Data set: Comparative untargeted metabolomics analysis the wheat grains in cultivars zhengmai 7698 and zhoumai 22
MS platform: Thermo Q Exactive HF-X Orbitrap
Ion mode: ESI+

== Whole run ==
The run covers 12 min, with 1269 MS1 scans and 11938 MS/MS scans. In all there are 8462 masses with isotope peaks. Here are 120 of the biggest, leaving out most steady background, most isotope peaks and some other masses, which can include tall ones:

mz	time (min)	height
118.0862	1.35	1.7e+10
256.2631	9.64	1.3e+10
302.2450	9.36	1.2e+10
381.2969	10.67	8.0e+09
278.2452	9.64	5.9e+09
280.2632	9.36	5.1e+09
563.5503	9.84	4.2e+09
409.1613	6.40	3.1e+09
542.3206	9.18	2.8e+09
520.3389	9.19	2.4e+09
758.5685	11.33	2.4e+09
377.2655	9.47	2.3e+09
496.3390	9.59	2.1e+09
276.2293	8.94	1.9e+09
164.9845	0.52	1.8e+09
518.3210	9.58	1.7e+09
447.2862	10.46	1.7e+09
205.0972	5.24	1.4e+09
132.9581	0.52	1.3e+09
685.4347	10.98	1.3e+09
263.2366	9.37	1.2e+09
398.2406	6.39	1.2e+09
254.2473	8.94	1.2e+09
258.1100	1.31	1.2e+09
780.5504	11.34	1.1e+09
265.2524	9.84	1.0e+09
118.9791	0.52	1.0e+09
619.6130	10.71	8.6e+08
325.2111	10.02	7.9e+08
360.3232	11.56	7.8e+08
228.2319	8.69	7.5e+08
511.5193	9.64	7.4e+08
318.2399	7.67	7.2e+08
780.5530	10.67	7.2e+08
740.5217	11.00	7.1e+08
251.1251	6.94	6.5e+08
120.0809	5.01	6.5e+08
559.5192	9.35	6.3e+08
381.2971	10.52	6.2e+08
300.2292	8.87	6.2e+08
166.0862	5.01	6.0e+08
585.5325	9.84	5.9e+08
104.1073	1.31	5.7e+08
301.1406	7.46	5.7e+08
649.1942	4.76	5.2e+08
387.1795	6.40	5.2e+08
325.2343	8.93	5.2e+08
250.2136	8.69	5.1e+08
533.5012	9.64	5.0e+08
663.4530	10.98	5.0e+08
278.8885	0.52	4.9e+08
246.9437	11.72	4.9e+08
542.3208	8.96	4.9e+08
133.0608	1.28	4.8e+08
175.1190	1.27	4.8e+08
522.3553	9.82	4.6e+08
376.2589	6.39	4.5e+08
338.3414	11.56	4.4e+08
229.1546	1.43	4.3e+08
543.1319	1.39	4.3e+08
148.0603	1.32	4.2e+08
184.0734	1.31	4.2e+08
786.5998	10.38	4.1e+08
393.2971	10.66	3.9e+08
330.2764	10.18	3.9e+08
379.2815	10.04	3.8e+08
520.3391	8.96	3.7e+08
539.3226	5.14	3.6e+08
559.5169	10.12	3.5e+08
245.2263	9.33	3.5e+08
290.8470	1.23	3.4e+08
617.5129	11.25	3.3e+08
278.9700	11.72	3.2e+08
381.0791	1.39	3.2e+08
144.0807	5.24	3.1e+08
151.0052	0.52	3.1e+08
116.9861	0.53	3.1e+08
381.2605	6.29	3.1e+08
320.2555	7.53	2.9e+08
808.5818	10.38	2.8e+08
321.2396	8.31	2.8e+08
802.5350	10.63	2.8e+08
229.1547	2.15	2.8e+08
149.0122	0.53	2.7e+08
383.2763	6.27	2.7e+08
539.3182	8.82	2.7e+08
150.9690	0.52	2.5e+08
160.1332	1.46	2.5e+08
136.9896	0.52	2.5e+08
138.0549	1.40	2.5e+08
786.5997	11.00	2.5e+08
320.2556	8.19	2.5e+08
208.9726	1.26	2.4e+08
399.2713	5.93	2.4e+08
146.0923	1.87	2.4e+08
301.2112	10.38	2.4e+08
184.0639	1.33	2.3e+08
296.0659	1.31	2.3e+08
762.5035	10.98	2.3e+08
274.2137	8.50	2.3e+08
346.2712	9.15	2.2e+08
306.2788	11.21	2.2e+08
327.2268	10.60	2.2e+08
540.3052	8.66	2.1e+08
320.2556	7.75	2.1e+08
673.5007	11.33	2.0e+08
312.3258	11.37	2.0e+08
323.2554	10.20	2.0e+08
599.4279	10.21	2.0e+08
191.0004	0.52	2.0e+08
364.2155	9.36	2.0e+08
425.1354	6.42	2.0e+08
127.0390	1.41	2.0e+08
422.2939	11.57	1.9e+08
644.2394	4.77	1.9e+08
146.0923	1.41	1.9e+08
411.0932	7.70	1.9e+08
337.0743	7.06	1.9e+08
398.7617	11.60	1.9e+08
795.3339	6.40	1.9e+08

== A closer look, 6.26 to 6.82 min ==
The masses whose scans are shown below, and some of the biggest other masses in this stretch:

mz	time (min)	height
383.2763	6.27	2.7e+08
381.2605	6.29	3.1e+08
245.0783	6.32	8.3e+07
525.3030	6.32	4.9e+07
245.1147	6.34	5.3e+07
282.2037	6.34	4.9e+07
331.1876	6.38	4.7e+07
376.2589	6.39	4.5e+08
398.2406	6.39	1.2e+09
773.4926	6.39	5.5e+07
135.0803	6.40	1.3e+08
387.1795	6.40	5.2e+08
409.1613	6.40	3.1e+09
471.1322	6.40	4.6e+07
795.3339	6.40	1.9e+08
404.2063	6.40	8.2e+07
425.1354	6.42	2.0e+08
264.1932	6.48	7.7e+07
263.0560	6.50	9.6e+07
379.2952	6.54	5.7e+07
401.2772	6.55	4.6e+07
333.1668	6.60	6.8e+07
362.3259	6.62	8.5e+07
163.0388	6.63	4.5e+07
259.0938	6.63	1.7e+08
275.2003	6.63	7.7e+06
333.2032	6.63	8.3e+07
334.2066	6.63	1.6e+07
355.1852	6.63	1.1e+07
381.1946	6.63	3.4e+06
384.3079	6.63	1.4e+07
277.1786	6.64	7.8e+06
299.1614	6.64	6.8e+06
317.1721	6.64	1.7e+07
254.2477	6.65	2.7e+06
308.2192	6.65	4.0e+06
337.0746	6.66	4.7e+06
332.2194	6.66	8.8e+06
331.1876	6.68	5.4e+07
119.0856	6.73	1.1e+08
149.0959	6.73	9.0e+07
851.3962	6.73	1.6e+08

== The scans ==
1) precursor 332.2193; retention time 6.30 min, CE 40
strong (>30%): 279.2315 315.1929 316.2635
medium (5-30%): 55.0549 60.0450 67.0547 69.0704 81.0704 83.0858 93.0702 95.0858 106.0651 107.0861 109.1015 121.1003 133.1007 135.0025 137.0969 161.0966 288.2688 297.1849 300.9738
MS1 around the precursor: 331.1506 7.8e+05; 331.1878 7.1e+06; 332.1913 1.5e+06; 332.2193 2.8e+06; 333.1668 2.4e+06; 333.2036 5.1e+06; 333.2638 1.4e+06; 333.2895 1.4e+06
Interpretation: Precursor loses NH3 to 315.1929. Fragments with one fitting formula: 133.1007 C10H13+, 109.1015 C8H13+, 95.0858 C7H11+, 93.0702 C7H9+, 81.0704 C6H9+. Formula: undetermined. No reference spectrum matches.

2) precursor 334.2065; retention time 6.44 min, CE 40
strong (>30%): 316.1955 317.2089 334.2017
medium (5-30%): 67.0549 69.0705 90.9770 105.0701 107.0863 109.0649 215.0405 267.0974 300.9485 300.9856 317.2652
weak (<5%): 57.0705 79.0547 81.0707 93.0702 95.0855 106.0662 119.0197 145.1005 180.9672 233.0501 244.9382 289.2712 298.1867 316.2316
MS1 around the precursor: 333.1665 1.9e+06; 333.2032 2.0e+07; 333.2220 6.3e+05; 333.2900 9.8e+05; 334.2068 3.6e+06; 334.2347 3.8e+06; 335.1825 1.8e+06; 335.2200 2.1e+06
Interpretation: Fragments with one fitting formula: 107.0863 C8H11+, 105.0701 C8H9+, 81.0707 C6H9+, 69.0705 C5H9+, 67.0549 C5H7+. Formula: undetermined. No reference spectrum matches. The spectrum may be mixed.

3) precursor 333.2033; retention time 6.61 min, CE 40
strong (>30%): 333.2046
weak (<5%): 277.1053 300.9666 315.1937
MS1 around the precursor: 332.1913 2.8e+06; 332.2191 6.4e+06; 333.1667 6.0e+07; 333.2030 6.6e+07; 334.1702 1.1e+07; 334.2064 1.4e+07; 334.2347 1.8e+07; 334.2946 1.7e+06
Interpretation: Precursor loses H2O to 315.1937. The ion is C18H30NaO4+. Another ion of the same compound would help confirm this.

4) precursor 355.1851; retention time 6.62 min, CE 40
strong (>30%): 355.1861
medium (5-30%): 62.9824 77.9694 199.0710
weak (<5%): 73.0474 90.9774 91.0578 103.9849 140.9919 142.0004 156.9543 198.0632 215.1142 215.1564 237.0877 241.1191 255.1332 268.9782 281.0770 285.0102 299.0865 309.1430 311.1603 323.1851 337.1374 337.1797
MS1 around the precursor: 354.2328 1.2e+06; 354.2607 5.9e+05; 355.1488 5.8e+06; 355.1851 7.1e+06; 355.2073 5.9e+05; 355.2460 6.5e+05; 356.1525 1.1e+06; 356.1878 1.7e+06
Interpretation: Probably not a sample metabolite as such: calcium adduct ion, CaC17H33NO2S+. This scan alone may not settle the call. The spectrum may be mixed.

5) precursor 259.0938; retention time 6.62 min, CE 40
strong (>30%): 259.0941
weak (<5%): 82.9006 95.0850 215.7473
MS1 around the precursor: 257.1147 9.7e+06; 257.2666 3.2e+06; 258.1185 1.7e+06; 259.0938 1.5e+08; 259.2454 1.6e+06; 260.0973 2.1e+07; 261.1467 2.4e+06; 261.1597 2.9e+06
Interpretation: The ion is C13H16NaO4+. Another ion of the same compound would help confirm this.

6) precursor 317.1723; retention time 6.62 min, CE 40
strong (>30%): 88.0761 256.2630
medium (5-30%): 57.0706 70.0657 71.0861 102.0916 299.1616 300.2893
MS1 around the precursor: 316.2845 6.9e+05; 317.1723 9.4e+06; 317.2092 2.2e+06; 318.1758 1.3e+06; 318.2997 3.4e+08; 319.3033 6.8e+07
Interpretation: Fragments with one fitting formula: 102.0916 C5H12NO+, 88.0761 C4H10NO+, 71.0861 C5H11+, 70.0657 C4H8N+, 57.0706 C4H9+. Often a marker: 70.0657 (proline immonium); isomers are possible. Formula: undetermined. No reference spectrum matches.

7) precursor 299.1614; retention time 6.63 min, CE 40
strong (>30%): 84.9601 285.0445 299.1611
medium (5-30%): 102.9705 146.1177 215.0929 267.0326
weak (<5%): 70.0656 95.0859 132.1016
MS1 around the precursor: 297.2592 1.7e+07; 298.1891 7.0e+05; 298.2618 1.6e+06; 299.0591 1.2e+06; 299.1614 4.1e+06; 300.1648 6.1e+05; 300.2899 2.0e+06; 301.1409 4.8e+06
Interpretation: The ion is C17H24NaO3+. Another ion of the same compound would help confirm this. Much of the strong signal is not assigned to this ion.

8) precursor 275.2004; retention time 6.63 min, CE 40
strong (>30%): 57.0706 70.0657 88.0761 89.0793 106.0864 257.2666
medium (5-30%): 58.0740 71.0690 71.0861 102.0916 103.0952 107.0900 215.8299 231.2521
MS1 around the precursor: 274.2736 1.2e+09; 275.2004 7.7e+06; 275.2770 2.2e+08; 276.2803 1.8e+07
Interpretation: Fragments with one fitting formula: 71.0861 C5H11+, 70.0657 C4H8N+, 57.0706 C4H9+. Often a marker: 70.0657 (proline immonium); isomers are possible. Formula: undetermined. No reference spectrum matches. The spectrum may be mixed.

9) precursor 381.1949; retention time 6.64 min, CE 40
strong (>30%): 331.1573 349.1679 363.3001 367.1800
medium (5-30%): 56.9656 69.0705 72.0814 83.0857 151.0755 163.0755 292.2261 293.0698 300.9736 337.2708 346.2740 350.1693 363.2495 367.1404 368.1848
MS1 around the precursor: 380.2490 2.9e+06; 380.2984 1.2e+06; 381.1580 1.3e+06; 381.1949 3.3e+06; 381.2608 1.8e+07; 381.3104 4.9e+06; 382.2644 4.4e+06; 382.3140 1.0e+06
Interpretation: Fragments with one fitting formula: 83.0857 C6H11+, 72.0814 C4H10N+, 69.0705 C5H9+. Formula: undetermined. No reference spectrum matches. The spectrum may be mixed.

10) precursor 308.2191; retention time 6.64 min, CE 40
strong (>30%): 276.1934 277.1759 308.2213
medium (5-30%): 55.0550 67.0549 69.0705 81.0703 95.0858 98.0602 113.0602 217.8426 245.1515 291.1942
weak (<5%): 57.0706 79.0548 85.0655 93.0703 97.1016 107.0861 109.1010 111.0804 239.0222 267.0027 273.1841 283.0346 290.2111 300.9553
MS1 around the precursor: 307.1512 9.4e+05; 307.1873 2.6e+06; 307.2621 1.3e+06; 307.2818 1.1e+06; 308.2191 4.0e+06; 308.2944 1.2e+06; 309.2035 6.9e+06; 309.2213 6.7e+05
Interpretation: Precursor loses NH3 to 291.1942, CH4O to 276.1934. Tentative composition C16H31NNaO3+. Another ion of the same compound would help confirm this.

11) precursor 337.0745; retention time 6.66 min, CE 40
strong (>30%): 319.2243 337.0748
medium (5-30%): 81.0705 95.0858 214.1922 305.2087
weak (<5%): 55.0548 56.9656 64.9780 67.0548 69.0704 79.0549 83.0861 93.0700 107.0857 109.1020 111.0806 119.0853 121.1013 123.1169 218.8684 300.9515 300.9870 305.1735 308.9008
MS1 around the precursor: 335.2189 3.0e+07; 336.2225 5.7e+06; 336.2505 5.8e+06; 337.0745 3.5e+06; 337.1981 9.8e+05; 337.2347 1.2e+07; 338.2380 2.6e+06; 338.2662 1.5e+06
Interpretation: Fragments with one fitting formula: 123.1169 C9H15+, 95.0858 C7H11+, 81.0705 C6H9+, 67.0548 C5H7+, 55.0548 C4H7+. Formula: undetermined. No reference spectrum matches. The spectrum may be mixed.

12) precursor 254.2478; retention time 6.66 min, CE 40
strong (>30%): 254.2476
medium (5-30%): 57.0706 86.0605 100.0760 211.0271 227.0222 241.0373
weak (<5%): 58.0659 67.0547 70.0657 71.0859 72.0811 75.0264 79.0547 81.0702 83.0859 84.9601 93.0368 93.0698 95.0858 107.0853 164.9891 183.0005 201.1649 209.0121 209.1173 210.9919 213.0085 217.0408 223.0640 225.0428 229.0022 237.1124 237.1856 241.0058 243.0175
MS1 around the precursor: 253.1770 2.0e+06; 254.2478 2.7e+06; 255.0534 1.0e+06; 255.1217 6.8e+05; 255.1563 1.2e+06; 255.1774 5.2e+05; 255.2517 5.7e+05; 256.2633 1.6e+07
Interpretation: Ion C16H32NO+, likely [M+H]+ of C16H31NO; structure open.

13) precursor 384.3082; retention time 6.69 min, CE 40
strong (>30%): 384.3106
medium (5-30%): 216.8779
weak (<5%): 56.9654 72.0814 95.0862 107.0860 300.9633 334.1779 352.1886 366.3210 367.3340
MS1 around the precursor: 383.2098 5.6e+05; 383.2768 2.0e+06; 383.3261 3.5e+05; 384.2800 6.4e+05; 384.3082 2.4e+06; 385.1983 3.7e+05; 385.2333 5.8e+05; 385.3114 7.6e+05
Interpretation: The ion is C20H43NNaO4+. Another ion of the same compound would help confirm this.

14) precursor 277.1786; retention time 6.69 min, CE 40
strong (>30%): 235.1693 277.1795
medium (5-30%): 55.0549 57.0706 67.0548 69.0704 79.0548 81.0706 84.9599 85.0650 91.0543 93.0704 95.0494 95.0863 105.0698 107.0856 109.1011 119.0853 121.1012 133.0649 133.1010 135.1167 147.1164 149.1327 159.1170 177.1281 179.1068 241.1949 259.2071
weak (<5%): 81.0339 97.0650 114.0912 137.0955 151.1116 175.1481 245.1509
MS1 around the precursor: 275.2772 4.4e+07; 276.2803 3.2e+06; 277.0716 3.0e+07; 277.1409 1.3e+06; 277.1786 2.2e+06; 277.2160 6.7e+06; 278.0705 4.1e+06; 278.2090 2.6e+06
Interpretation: The ion is C17H25O3+.

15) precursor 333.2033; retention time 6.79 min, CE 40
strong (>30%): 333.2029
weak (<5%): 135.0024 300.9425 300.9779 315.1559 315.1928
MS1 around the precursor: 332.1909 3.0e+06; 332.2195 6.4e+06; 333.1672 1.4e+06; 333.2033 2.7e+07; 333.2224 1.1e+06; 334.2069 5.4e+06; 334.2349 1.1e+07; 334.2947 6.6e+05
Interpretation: Precursor loses H2O to 315.1928. Tentative composition C18H30NaO4+.

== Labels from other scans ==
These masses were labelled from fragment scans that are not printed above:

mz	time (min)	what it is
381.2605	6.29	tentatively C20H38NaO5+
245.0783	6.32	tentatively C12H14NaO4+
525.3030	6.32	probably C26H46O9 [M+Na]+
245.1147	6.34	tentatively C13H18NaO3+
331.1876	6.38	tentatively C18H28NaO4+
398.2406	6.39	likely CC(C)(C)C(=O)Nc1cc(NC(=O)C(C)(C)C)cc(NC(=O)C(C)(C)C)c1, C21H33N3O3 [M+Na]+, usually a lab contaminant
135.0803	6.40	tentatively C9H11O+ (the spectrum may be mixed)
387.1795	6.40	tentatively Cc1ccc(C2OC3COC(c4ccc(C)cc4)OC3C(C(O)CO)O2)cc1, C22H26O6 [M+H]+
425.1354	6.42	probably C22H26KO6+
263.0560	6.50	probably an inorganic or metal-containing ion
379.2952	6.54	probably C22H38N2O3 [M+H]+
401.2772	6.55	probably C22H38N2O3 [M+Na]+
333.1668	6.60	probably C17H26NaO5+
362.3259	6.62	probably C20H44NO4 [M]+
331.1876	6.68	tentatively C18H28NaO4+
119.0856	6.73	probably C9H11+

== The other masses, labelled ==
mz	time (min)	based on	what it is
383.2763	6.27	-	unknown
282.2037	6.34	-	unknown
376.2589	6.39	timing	probably [M+H]+ of the molecule that gives 398.2406 (C21H33N3O3), usually a lab contaminant
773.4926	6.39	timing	probably [2M+Na]+ of the molecule that gives 398.2406 (C21H33N3O3), usually a lab contaminant
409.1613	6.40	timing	probably [M+Na]+ of the molecule that gives 387.1795 (C22H26O6)
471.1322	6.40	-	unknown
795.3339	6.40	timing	probably [2M+Na]+ of the molecule that gives 387.1795 (C22H26O6)
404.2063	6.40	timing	probably [M+NH4]+ of the molecule that gives 387.1795 (C22H26O6)
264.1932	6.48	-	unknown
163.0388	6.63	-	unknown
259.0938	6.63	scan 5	probably C13H16NaO4+
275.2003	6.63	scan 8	unknown
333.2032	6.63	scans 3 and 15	probably C18H30NaO4+
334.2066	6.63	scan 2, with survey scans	probably an isotope peak of 333.2032
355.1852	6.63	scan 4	probably a calcium adduct ion
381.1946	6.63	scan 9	unknown
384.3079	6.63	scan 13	probably C20H43NNaO4+
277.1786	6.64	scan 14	C17H25O3+
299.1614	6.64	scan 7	probably C17H24NaO3+ (the spectrum may be mixed)
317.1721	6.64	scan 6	unknown
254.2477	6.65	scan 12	probably C16H31NO [M+H]+
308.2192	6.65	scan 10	tentatively C16H31NNaO3+
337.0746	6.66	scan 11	unknown
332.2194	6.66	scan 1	unknown
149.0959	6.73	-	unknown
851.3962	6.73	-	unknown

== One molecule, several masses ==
- At 6.39 min, 3 masses probably come from one molecule, likely CC(C)(C)C(=O)Nc1cc(NC(=O)C(C)(C)C)cc(NC(=O)C(C)(C)C)c1 (C21H33N3O3), usually a lab contaminant: 398.2406 [M+Na]+, 376.2589 [M+H]+ and 773.4926 [2M+Na]+.
- At 6.40 min, 4 masses probably come from one molecule, tentatively Cc1ccc(C2OC3COC(c4ccc(C)cc4)OC3C(C(O)CO)O2)cc1 (C22H26O6): 387.1795 [M+H]+, 409.1613 [M+Na]+, 404.2063 [M+NH4]+ and 795.3339 [2M+Na]+.